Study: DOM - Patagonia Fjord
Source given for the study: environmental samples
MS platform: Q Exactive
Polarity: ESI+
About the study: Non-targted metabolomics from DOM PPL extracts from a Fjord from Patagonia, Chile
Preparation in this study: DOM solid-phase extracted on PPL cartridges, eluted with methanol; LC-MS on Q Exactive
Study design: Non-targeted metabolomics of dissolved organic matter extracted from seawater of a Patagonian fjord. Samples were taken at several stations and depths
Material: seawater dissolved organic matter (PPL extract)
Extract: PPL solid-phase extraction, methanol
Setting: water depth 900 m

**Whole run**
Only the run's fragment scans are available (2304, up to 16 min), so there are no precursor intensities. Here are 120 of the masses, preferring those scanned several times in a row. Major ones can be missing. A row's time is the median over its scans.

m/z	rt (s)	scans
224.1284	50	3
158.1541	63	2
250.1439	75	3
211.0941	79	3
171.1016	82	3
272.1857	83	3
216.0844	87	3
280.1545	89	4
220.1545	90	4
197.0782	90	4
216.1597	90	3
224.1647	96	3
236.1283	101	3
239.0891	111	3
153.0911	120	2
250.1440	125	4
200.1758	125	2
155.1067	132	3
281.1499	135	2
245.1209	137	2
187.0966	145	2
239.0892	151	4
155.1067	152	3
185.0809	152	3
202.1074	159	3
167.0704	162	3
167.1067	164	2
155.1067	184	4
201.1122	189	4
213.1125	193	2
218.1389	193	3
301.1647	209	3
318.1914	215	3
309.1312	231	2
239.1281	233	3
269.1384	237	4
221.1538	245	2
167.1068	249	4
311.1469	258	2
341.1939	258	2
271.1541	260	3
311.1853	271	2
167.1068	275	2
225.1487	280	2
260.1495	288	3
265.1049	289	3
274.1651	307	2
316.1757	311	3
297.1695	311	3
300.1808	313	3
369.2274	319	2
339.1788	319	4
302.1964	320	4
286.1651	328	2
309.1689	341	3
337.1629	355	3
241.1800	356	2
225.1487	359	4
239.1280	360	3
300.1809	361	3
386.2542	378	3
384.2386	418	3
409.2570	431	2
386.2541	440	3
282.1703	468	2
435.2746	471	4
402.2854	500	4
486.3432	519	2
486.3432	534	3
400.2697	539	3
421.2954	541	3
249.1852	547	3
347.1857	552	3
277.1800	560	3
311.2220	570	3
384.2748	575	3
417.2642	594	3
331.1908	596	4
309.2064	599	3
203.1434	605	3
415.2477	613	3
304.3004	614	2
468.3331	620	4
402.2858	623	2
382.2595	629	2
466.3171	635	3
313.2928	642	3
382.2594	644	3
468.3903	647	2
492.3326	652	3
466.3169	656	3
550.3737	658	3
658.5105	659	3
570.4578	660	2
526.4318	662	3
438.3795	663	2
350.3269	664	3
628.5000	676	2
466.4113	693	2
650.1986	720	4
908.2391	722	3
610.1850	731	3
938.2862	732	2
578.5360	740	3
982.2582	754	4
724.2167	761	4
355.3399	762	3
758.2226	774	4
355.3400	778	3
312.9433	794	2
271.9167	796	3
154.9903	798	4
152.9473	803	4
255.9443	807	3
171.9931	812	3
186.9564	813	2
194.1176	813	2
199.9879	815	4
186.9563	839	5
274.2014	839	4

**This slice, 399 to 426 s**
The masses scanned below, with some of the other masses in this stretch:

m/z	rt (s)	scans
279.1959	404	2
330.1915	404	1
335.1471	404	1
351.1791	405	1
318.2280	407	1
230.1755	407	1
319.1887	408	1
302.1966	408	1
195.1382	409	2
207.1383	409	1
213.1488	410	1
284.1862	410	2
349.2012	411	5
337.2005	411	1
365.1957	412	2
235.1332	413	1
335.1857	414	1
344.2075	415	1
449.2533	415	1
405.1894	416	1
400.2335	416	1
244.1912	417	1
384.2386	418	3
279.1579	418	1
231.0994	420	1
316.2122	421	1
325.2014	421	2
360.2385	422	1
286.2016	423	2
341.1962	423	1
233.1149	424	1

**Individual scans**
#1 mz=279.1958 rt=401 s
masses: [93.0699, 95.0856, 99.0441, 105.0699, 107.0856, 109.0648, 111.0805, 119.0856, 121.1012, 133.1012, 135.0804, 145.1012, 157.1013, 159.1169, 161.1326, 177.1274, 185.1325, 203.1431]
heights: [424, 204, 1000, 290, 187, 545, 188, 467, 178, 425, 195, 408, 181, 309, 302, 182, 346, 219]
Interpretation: C17H27O3+; most likely C17H26O3 as [M+H]+. No structure assigned. Estimated probability 0.85.
Fragment ions:
  93.0699: C7H9+ (C10H18O3 lost)
  95.0856: C7H11+ (C10H16O3 lost)
  99.0441: C5H7O2+ (C12H20O lost)
  105.0699: C8H9+ (C9H18O3 lost)
  107.0856: C8H11+ (C9H16O3 lost)
  109.0648: C7H9O+ (C10H18O2 lost)
  111.0805: C7H11O+ (C10H16O2 lost)
  119.0856: C9H11+ (C8H16O3 lost)
  159.1169: C12H15+ (C5H12O3 lost)
  161.1326: C12H17+ (C5H10O3 lost)
  177.1274: C12H17O+ (C5H10O2 lost)
  185.1325: C14H17+
  203.1431: C14H19O+ (C3H8O2 lost)

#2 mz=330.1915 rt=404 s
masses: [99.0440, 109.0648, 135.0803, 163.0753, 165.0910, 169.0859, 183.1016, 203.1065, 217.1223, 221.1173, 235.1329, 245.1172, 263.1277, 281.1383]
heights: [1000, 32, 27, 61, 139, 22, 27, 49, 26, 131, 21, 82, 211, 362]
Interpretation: C16H28NO6+; most likely C16H24O6 as [M+NH4]+. No structure assigned. Estimated probability 0.99.
Fragment ions:
  99.0440: C5H7O2+
  163.0753: C10H11O2+
  165.0910: C10H13O2+ (C6H15NO4 lost)
  203.1065: C13H15O2+
  221.1173: C13H17O3+
  245.1172: C15H17O3+
  263.1277: C15H19O4+
  281.1383: C15H21O5+

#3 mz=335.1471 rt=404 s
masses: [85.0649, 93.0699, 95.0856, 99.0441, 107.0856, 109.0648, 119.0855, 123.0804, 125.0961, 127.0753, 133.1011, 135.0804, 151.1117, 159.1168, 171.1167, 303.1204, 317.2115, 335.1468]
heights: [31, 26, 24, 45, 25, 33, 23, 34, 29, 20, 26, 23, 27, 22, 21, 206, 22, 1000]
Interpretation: Elutes with scan 2, and together they fit one molecule, C16H24O6, as [M+NH4]+ there and [M+Na]+ here. That would make the ion C16H24NaO6+.
Fragment ions:
  85.0649: C5H9O+
  93.0699: C7H9+
  95.0856: C7H11+
  99.0441: C5H7O2+
  107.0856: C8H11+
  109.0648: C7H9O+
  119.0855: C9H11+
  127.0753: C7H11O2+
  151.1117: C10H15O+ (C6H9NaO5 lost)
  159.1168: C12H15+ (C4H9NaO6 lost)
  171.1167: C13H15+
  303.1204: C15H20NaO5+ (CH4O lost)
  335.1468: precursor

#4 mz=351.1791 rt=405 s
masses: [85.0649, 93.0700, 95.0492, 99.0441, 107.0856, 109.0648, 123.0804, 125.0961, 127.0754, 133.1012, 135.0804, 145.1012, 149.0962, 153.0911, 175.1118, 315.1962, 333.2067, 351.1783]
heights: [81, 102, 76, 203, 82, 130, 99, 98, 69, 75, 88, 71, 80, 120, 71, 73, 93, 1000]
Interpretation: Tentative composition C19H27O6+. A better scan would help confirm this. Estimated probability 0.76.
Fragment ions:
  85.0649: C5H9O+
  93.0700: C7H9+
  95.0492: C6H7O+
  99.0441: C5H7O2+
  107.0856: C8H11+
  109.0648: C7H9O+
  127.0754: C7H11O2+
  153.0911: C9H13O2+ (C10H14O4 lost)
  175.1118: C12H15O+ (C7H12O5 lost)
  351.1783: precursor

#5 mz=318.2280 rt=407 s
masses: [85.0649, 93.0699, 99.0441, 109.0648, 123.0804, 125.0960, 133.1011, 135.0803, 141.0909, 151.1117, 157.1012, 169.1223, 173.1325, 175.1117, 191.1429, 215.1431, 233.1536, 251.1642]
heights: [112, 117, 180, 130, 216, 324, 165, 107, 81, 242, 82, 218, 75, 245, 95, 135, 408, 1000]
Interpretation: C16H32NO5+; most likely C16H28O5 as [M+NH4]+. No structure assigned. Estimated probability 0.91.
Fragment ions:
  85.0649: C5H9O+
  93.0699: C7H9+
  99.0441: C5H7O2+
  109.0648: C7H9O+
  141.0909: C8H13O2+ (C8H19NO3 lost)
  151.1117: C10H15O+
  157.1012: C12H13+
  169.1223: C10H17O2+ (C6H15NO3 lost)
  173.1325: C13H17+
  191.1429: C13H19O+
  215.1431: C15H19O+
  233.1536: C15H21O2+
  251.1642: C15H23O3+

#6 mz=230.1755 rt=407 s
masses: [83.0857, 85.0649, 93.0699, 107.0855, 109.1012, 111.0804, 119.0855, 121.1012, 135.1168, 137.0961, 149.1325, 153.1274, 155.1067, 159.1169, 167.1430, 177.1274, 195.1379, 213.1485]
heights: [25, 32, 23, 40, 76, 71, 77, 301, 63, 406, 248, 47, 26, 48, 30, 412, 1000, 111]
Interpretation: C12H24NO3+; most likely C12H20O3 as [M+NH4]+. No structure assigned. Estimated probability 0.97. Likely class: Lactones.
Fragment ions:
  109.1012: C8H13+ (C4H11NO3 lost)
  111.0804: C7H11O+ (C5H13NO2 lost)
  119.0855: C9H11+
  135.1168: C10H15+
  137.0961: C9H13O+
  149.1325: C11H17+
  153.1274: C10H17O+ (C2H7NO2 lost)
  159.1169: C12H15+
  177.1274: C12H17O+ (2 H2O + NH3 lost)
  195.1379: C12H19O2+ (H2O + NH3 lost)
  213.1485: C12H21O3+ (NH3 lost)

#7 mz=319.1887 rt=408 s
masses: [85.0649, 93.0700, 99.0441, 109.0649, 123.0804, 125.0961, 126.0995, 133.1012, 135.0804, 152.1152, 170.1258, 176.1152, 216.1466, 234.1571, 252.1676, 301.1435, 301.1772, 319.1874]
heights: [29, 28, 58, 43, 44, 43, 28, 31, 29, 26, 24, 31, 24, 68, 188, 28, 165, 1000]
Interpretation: C17H28NaO4+; most likely C17H28O4 as [M+Na]+. No structure assigned. Estimated probability 0.77.
Fragment ions:
  85.0649: C5H9O+
  93.0700: C7H9+
  99.0441: C5H7O2+
  109.0649: C7H9O+
  301.1772: C17H26NaO3+ (H2O lost)
  319.1874: precursor

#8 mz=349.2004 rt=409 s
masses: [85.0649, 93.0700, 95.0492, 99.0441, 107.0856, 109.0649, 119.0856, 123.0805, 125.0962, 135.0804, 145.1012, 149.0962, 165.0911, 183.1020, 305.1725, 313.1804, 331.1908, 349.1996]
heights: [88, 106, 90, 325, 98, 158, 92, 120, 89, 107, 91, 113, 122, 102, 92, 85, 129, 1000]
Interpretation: Composition C20H29O5+; not identified further. Estimated probability 0.99.
Fragment ions:
  85.0649: C5H9O+
  93.0700: C7H9+
  95.0492: C6H7O+
  99.0441: C5H7O2+
  107.0856: C8H11+
  109.0649: C7H9O+
  119.0856: C9H11+
  165.0911: C10H13O2+ (C10H16O3 lost)
  183.1020: C10H15O3+ (C10H14O2 lost)
  313.1804: C20H25O3+ (2 H2O lost)
  331.1908: C20H27O4+ (H2O lost)
  349.1996: precursor

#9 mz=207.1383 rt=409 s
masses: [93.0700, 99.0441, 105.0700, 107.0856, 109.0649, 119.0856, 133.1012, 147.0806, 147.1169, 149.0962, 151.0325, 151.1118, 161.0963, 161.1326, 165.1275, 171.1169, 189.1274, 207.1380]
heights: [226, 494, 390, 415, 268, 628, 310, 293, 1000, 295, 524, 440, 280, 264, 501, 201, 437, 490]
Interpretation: Composition C13H19O2+; not identified further. Estimated probability 1.00.
Fragment ions:
  93.0700: C7H9+ (C6H10O2 lost)
  99.0441: C5H7O2+ (C8H12 lost)
  105.0700: C8H9+ (C5H10O2 lost)
  107.0856: C8H11+ (C5H8O2 lost)
  109.0649: C7H9O+ (C6H10O lost)
  119.0856: C9H11+ (C4H8O2 lost)
  147.0806: C10H11O+ (C3H8O lost)
  147.1169: C11H15+ (C2H4O2 lost)
  151.1118: C10H15O+ (C3H4O lost)
  161.0963: C11H13O+ (C2H6O lost)
  161.1326: C12H17+ (CH2O2 lost)
  165.1275: C11H17O+ (C2H2O lost)
  171.1169: C13H15+ (2 H2O lost)
  189.1274: C13H17O+ (H2O lost)
  207.1380: precursor

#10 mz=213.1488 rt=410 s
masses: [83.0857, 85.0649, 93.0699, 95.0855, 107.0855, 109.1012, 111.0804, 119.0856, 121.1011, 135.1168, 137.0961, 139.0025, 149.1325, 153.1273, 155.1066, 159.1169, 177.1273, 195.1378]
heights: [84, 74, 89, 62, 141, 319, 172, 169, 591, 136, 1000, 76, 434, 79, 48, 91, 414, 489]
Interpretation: Appears at about the same time as scan 6, and the two masses fit one molecule, C12H20O3, as [M+NH4]+ there and [M+H]+ here. The ion is then C12H21O3+.
Fragment ions:
  83.0857: C6H11+ (C6H10O3 lost)
  85.0649: C5H9O+ (C7H12O2 lost)
  93.0699: C7H9+ (C5H12O3 lost)
  95.0855: C7H11+ (C5H10O3 lost)
  107.0855: C8H11+ (C4H10O3 lost)
  109.1012: C8H13+ (C4H8O3 lost)
  111.0804: C7H11O+ (C5H10O2 lost)
  119.0856: C9H11+
  135.1168: C10H15+ (C2H6O3 lost)
  137.0961: C9H13O+ (C3H8O2 lost)
  149.1325: C11H17+ (CH2O2 + H2O lost)
  153.1273: C10H17O+ (C2H4O2 lost)
  155.1066: C9H15O2+ (C3H6O lost)
  159.1169: C12H15+ (3 H2O lost)
  177.1273: C12H17O+ (2 H2O lost)
  195.1378: C12H19O2+ (H2O lost)

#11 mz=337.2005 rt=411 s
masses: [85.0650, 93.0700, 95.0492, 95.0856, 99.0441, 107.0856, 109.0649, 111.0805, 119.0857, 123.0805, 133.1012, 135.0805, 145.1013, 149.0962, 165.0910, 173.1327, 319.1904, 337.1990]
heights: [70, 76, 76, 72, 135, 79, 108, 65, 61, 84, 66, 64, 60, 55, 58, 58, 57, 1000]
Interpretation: Tentative composition C17H30NaO5+. Another ion of the same compound would help confirm this. Estimated probability 0.56.
Fragment ions:
  85.0650: C5H9O+
  93.0700: C7H9+
  95.0492: C6H7O+
  95.0856: C7H11+
  99.0441: C5H7O2+
  107.0856: C8H11+
  109.0649: C7H9O+
  111.0805: C7H11O+
  119.0857: C9H11+
  165.0910: C10H13O2+
  173.1327: C13H17+
  337.1990: precursor

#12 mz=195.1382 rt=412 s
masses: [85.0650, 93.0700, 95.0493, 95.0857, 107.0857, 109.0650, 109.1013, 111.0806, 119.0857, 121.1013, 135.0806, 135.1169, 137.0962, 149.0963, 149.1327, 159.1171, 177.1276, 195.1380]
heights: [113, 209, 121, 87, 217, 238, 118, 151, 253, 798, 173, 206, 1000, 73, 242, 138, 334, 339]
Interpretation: Appears at about the same time as scan 6, and together they fit one molecule, C12H20O3, as [M+NH4]+ there and [M+H-H2O]+ here. That would make the ion C12H19O2+.
Fragment ions:
  85.0650: C5H9O+ (C7H10O lost)
  93.0700: C7H9+ (C5H10O2 lost)
  95.0493: C6H7O+ (C6H12O lost)
  95.0857: C7H11+ (C5H8O2 lost)
  107.0857: C8H11+ (C4H8O2 lost)
  109.0650: C7H9O+ (C5H10O lost)
  109.1013: C8H13+ (C4H6O2 lost)
  111.0806: C7H11O+ (C5H8O lost)
  119.0857: C9H11+ (C3H8O2 lost)
  135.1169: C10H15+ (C2H4O2 lost)
  137.0962: C9H13O+ (C3H6O lost)
  149.1327: C11H17+ (CH2O2 lost)
  159.1171: C12H15+ (2 H2O lost)
  177.1276: C12H17O+ (H2O lost)
  195.1380: precursor

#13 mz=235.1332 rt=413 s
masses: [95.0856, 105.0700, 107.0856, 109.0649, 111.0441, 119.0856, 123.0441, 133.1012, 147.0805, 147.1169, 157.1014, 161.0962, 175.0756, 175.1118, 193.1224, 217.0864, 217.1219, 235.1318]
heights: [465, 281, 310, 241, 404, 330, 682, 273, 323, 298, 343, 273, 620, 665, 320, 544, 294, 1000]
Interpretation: Composition C14H19O3+; not identified further. A better scan would help confirm this. Estimated probability 0.98.
Fragment ions:
  95.0856: C7H11+ (C7H8O3 lost)
  105.0700: C8H9+ (C6H10O3 lost)
  107.0856: C8H11+ (C6H8O3 lost)
  109.0649: C7H9O+ (C7H10O2 lost)
  111.0441: C6H7O2+ (C8H12O lost)
  119.0856: C9H11+ (C5H8O3 lost)
  123.0441: C7H7O2+ (C7H12O lost)
  147.0805: C10H11O+ (C4H8O2 lost)
  147.1169: C11H15+ (C3H4O3 lost)
  157.1014: C12H13+ (C2H6O3 lost)
  161.0962: C11H13O+ (C3H6O2 lost)
  175.0756: C11H11O2+ (C3H8O lost)
  175.1118: C12H15O+ (C2H4O2 lost)
  193.1224: C12H17O2+ (C2H2O lost)
  217.1219: C14H17O2+ (H2O lost)
  235.1318: precursor

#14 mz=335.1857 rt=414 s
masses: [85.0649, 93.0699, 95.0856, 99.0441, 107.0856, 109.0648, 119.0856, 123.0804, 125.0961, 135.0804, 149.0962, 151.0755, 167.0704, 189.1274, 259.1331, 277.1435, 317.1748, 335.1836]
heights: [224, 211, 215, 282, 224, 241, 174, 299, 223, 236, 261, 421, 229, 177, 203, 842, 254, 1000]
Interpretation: Composition C19H27O5+; not identified further. A better scan would help confirm this. Estimated probability 0.95.
Fragment ions:
  85.0649: C5H9O+
  93.0699: C7H9+
  95.0856: C7H11+
  99.0441: C5H7O2+
  107.0856: C8H11+
  109.0648: C7H9O+
  119.0856: C9H11+
  151.0755: C9H11O2+ (C10H16O3 lost)
  167.0704: C9H11O3+ (C10H16O2 lost)
  189.1274: C13H17O+ (C6H10O4 lost)
  259.1331: C16H19O3+ (C3H8O2 lost)
  277.1435: C16H21O4+ (C3H6O lost)
  317.1748: C19H25O4+ (H2O lost)
  335.1836: precursor

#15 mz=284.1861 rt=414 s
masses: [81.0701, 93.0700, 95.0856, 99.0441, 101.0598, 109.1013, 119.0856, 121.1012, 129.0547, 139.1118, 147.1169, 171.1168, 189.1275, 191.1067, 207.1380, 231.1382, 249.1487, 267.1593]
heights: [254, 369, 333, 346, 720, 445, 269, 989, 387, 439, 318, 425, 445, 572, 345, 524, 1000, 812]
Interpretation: C15H26NO4+; most likely C15H22O4 as [M+NH4]+. No structure assigned. Estimated probability 0.98.
Fragment ions:
  81.0701: C6H9+
  93.0700: C7H9+ (C8H17NO4 lost)
  95.0856: C7H11+ (C8H15NO4 lost)
  99.0441: C5H7O2+ (C10H19NO2 lost)
  101.0598: C5H9O2+ (C10H17NO2 lost)
  109.1013: C8H13+ (C7H13NO4 lost)
  119.0856: C9H11+ (C6H15NO4 lost)
  129.0547: C6H9O3+ (C9H17NO lost)
  139.1118: C9H15O+ (C6H11NO3 lost)
  147.1169: C11H15+ (C4H11NO4 lost)
  171.1168: C13H15+
  189.1275: C13H17O+
  191.1067: C12H15O2+
  207.1380: C13H19O2+ (C2H7NO2 lost)
  231.1382: C15H19O2+ (2 H2O + NH3 lost)
  249.1487: C15H21O3+ (H2O + NH3 lost)
  267.1593: C15H23O4+ (NH3 lost)

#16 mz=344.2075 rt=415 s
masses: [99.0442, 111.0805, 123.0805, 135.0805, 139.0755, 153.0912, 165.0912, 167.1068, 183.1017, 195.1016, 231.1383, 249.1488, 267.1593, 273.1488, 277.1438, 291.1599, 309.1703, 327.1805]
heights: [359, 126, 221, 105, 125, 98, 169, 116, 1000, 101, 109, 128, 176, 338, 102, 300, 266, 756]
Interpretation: C17H30NO6+; most likely C17H26O6 as [M+NH4]+. No structure assigned. Estimated probability 0.97.
Fragment ions:
  99.0442: C5H7O2+
  111.0805: C7H11O+
  139.0755: C8H11O2+
  153.0912: C9H13O2+ (C8H17NO4 lost)
  165.0912: C10H13O2+ (C7H17NO4 lost)
  167.1068: C10H15O2+ (C7H15NO4 lost)
  183.1017: C10H15O3+ (C7H15NO3 lost)
  195.1016: C11H15O3+ (C6H15NO3 lost)
  231.1383: C15H19O2+
  249.1488: C15H21O3+
  267.1593: C15H23O4+ (C2H7NO2 lost)
  273.1488: C17H21O3+
  277.1438: C16H21O4+
  291.1599: C17H23O4+ (2 H2O + NH3 lost)
  309.1703: C17H25O5+ (H2O + NH3 lost)
  327.1805: C17H27O6+ (NH3 lost)

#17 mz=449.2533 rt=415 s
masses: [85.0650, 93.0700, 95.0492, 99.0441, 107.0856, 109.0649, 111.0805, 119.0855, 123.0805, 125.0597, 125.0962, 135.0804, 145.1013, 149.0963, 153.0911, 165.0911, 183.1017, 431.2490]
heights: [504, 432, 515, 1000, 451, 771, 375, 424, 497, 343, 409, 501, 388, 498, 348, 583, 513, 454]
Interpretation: Tentative formulas, best first: C25H37O7+ 0.66. Top candidate: [M+H]+ of C25H36O7. Assuming C25H37O7+: peaks explained: 183.1017 C10H15O3+, 165.0911 C10H13O2+, 153.0911 C9H13O2+, 125.0597 C7H9O2+, 119.0855 C9H11+, 111.0805 C7H11O+, 109.0649 C7H9O+, 107.0856 C8H11+, 99.0441 C5H7O2+, 95.0492 C6H7O+, 93.0700 C7H9+, 85.0650 C5H9O+. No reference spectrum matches.

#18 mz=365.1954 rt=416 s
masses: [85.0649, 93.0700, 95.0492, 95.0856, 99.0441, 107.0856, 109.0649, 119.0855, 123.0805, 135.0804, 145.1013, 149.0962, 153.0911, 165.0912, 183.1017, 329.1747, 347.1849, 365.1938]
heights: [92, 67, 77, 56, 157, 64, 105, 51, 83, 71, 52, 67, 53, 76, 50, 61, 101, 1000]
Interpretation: Composition C20H29O6+; not identified further. Estimated probability 1.00.
Fragment ions:
  85.0649: C5H9O+
  93.0700: C7H9+
  95.0492: C6H7O+
  95.0856: C7H11+
  99.0441: C5H7O2+
  107.0856: C8H11+
  109.0649: C7H9O+
  119.0855: C9H11+
  153.0911: C9H13O2+
  165.0912: C10H13O2+
  183.1017: C10H15O3+ (C10H14O3 lost)
  329.1747: C20H25O4+ (2 H2O lost)
  347.1849: C20H27O5+ (H2O lost)
  365.1938: precursor

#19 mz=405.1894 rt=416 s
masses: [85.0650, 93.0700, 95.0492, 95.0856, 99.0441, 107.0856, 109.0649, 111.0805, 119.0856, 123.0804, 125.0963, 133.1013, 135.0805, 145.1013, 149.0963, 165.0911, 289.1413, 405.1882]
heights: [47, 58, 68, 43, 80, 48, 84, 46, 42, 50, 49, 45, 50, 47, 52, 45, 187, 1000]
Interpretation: C20H30NaO7+; most likely C20H30O7 as [M+Na]+. No structure assigned. Another ion of the same compound would help confirm this. Estimated probability 0.91.
Fragment ions:
  85.0650: C5H9O+
  93.0700: C7H9+
  95.0492: C6H7O+
  95.0856: C7H11+
  99.0441: C5H7O2+
  107.0856: C8H11+
  109.0649: C7H9O+
  111.0805: C7H11O+
  119.0856: C9H11+
  165.0911: C10H13O2+
  289.1413: C15H22NaO4+ (C5H8O3 lost)
  405.1882: precursor

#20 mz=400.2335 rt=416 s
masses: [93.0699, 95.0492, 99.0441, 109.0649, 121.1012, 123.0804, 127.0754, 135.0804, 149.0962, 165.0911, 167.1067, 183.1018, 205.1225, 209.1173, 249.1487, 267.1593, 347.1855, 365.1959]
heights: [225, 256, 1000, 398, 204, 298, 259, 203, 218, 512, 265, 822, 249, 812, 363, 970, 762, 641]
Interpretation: Appears at about the same time as scan 19, and together they fit one molecule, C20H30O7, as [M+Na]+ there and [M+NH4]+ here. That would make the ion C20H34NO7+.
Fragment ions:
  93.0699: C7H9+
  95.0492: C6H7O+
  99.0441: C5H7O2+
  109.0649: C7H9O+
  127.0754: C7H11O2+
  165.0911: C10H13O2+
  167.1067: C10H15O2+
  183.1018: C10H15O3+
  205.1225: C13H17O2+ (C7H17NO5 lost)
  209.1173: C12H17O3+ (C8H17NO4 lost)
  249.1487: C15H21O3+ (C5H13NO4 lost)
  267.1593: C15H23O4+ (C5H11NO3 lost)
  347.1855: C20H27O5+ (2 H2O + NH3 lost)
  365.1959: C20H29O6+ (H2O + NH3 lost)

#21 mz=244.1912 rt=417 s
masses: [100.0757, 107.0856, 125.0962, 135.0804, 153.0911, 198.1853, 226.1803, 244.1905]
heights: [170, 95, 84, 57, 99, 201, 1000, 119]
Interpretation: C13H26NO3+; most likely C13H25NO3 as [M+H]+. No structure assigned. Estimated probability 0.94. Likely class: Fatty Acyls.
Fragment ions:
  100.0757: C5H10NO+ (C8H16O2 lost)
  107.0856: C8H11+
  198.1853: C12H24NO+ (CH2O2 lost)
  226.1803: C13H24NO2+ (H2O lost)
  244.1905: precursor
Candidates for C13H25NO3 [M+H]+, with the chance of each:
  5-(dibutylamino)-5-oxopentanoic acid, CCCCN(CCCC)C(=O)CCCC(=O)O: 0.52
  5-[bis(2-methylpropyl)amino]-5-oxopentanoic acid, CC(C)CN(CC(C)C)C(=O)CCCC(=O)O: 0.05
  something else: 0.43

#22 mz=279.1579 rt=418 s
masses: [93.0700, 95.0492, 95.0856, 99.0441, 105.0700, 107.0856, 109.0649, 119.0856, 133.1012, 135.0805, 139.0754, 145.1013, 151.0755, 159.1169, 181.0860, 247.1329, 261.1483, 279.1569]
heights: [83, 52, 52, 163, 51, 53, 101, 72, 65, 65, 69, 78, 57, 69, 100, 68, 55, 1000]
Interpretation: Small ions: 159.1169 C12H15+, 119.0856 C9H11+, 109.0649 C7H9O+, 107.0856 C8H11+, 105.0700 C8H9+, 99.0441 C5H7O2+, 95.0856 C7H11+, 95.0492 C6H7O+, 93.0700 C7H9+. Tentative formulas, best first: C10H24N4O3P+ 0.43. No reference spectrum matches.

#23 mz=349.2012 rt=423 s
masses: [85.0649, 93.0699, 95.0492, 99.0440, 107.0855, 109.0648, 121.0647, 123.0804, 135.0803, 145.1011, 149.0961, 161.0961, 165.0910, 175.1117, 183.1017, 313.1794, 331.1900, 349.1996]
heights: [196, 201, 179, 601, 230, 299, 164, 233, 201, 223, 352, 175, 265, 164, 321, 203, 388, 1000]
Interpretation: Composition C20H29O5+; not identified further. Estimated probability 0.99.
Fragment ions:
  85.0649: C5H9O+
  93.0699: C7H9+
  95.0492: C6H7O+
  99.0440: C5H7O2+
  107.0855: C8H11+
  109.0648: C7H9O+
  161.0961: C11H13O+ (C9H16O4 lost)
  165.0910: C10H13O2+ (C10H16O3 lost)
  175.1117: C12H15O+ (C8H14O4 lost)
  183.1017: C10H15O3+ (C10H14O2 lost)
  313.1794: C20H25O3+ (2 H2O lost)
  331.1900: C20H27O4+ (H2O lost)
  349.1996: precursor

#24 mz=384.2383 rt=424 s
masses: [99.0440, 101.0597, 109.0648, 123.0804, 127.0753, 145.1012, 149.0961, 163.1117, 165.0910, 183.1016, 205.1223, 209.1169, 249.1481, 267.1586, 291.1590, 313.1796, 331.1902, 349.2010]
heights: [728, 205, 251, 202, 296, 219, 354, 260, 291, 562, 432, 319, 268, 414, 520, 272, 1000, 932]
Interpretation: C20H34NO6+; most likely C20H30O6 as [M+NH4]+. No structure assigned. Estimated probability 0.94.
Fragment ions:
  99.0440: C5H7O2+
  101.0597: C5H9O2+
  109.0648: C7H9O+
  127.0753: C7H11O2+
  163.1117: C11H15O+
  165.0910: C10H13O2+
  183.1016: C10H15O3+
  205.1223: C13H17O2+ (C7H17NO4 lost)
  209.1169: C12H17O3+ (C8H17NO3 lost)
  249.1481: C15H21O3+ (C5H13NO3 lost)
  267.1586: C15H23O4+ (C5H11NO2 lost)
  291.1590: C17H23O4+
  313.1796: C20H25O3+
  331.1902: C20H27O4+ (2 H2O + NH3 lost)
  349.2010: C20H29O5+ (H2O + NH3 lost)

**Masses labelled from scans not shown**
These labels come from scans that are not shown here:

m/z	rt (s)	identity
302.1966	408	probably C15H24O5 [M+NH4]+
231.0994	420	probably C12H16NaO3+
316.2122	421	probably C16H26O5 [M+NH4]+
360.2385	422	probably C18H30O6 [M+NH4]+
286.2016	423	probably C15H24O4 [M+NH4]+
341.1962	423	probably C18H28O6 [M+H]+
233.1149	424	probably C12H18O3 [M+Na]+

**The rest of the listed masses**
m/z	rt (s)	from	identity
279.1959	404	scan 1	probably C17H26O3 [M+H]+
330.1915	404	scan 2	probably C16H24O6 [M+NH4]+
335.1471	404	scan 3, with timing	probably [M+Na]+ of the molecule that gives 330.1915 (C16H24O6)
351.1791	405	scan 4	tentatively C19H27O6+
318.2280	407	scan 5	probably C16H28O5 [M+NH4]+
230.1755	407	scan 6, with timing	probably [M+NH4]+ of the molecule that gives 213.1488 (C12H20O3)
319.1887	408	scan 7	probably C17H28O4 [M+Na]+
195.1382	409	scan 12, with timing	probably [M+H-H2O]+ of the molecule that gives 213.1488 (C12H20O3)
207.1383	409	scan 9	C13H19O2+
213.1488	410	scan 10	probably C12H20O3 [M+H]+
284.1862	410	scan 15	probably C15H22O4 [M+NH4]+
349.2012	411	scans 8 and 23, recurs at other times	C20H29O5+ (perhaps background, or a peak's tail)
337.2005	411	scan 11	tentatively C17H30NaO5+
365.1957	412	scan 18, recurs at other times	C20H29O6+ (perhaps background, or a peak's tail)
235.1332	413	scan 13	probably C14H19O3+
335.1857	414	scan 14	probably C19H27O5+
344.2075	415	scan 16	probably C17H26O6 [M+NH4]+
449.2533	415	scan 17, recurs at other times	unknown (perhaps background, or a peak's tail)
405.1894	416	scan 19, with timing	probably [M+Na]+ of the molecule that gives 400.2335 (C20H30O7)
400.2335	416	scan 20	probably C20H30O7 [M+NH4]+
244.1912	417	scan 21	probably C13H25NO3 [M+H]+
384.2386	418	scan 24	probably C20H30O6 [M+NH4]+
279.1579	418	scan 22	unknown
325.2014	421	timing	probably [M+H-H2O]+ of the molecule that gives 360.2385 (C18H30O6)

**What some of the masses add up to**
- At 404 s, 2 masses probably come from one molecule, C16H24O6: 330.1915 [M+NH4]+ and 335.1471 [M+Na]+.
- At 410 s, 3 masses probably come from one molecule, C12H20O3: 213.1488 [M+H]+, 230.1755 [M+NH4]+ and 195.1382 [M+H-H2O]+.
- At 416 s, 2 masses probably come from one molecule, C20H30O7: 400.2335 [M+NH4]+ and 405.1894 [M+Na]+.
- At 422 s, 2 masses probably come from one molecule, C18H30O6: 360.2385 [M+NH4]+ and 325.2014 [M+H-H2O]+.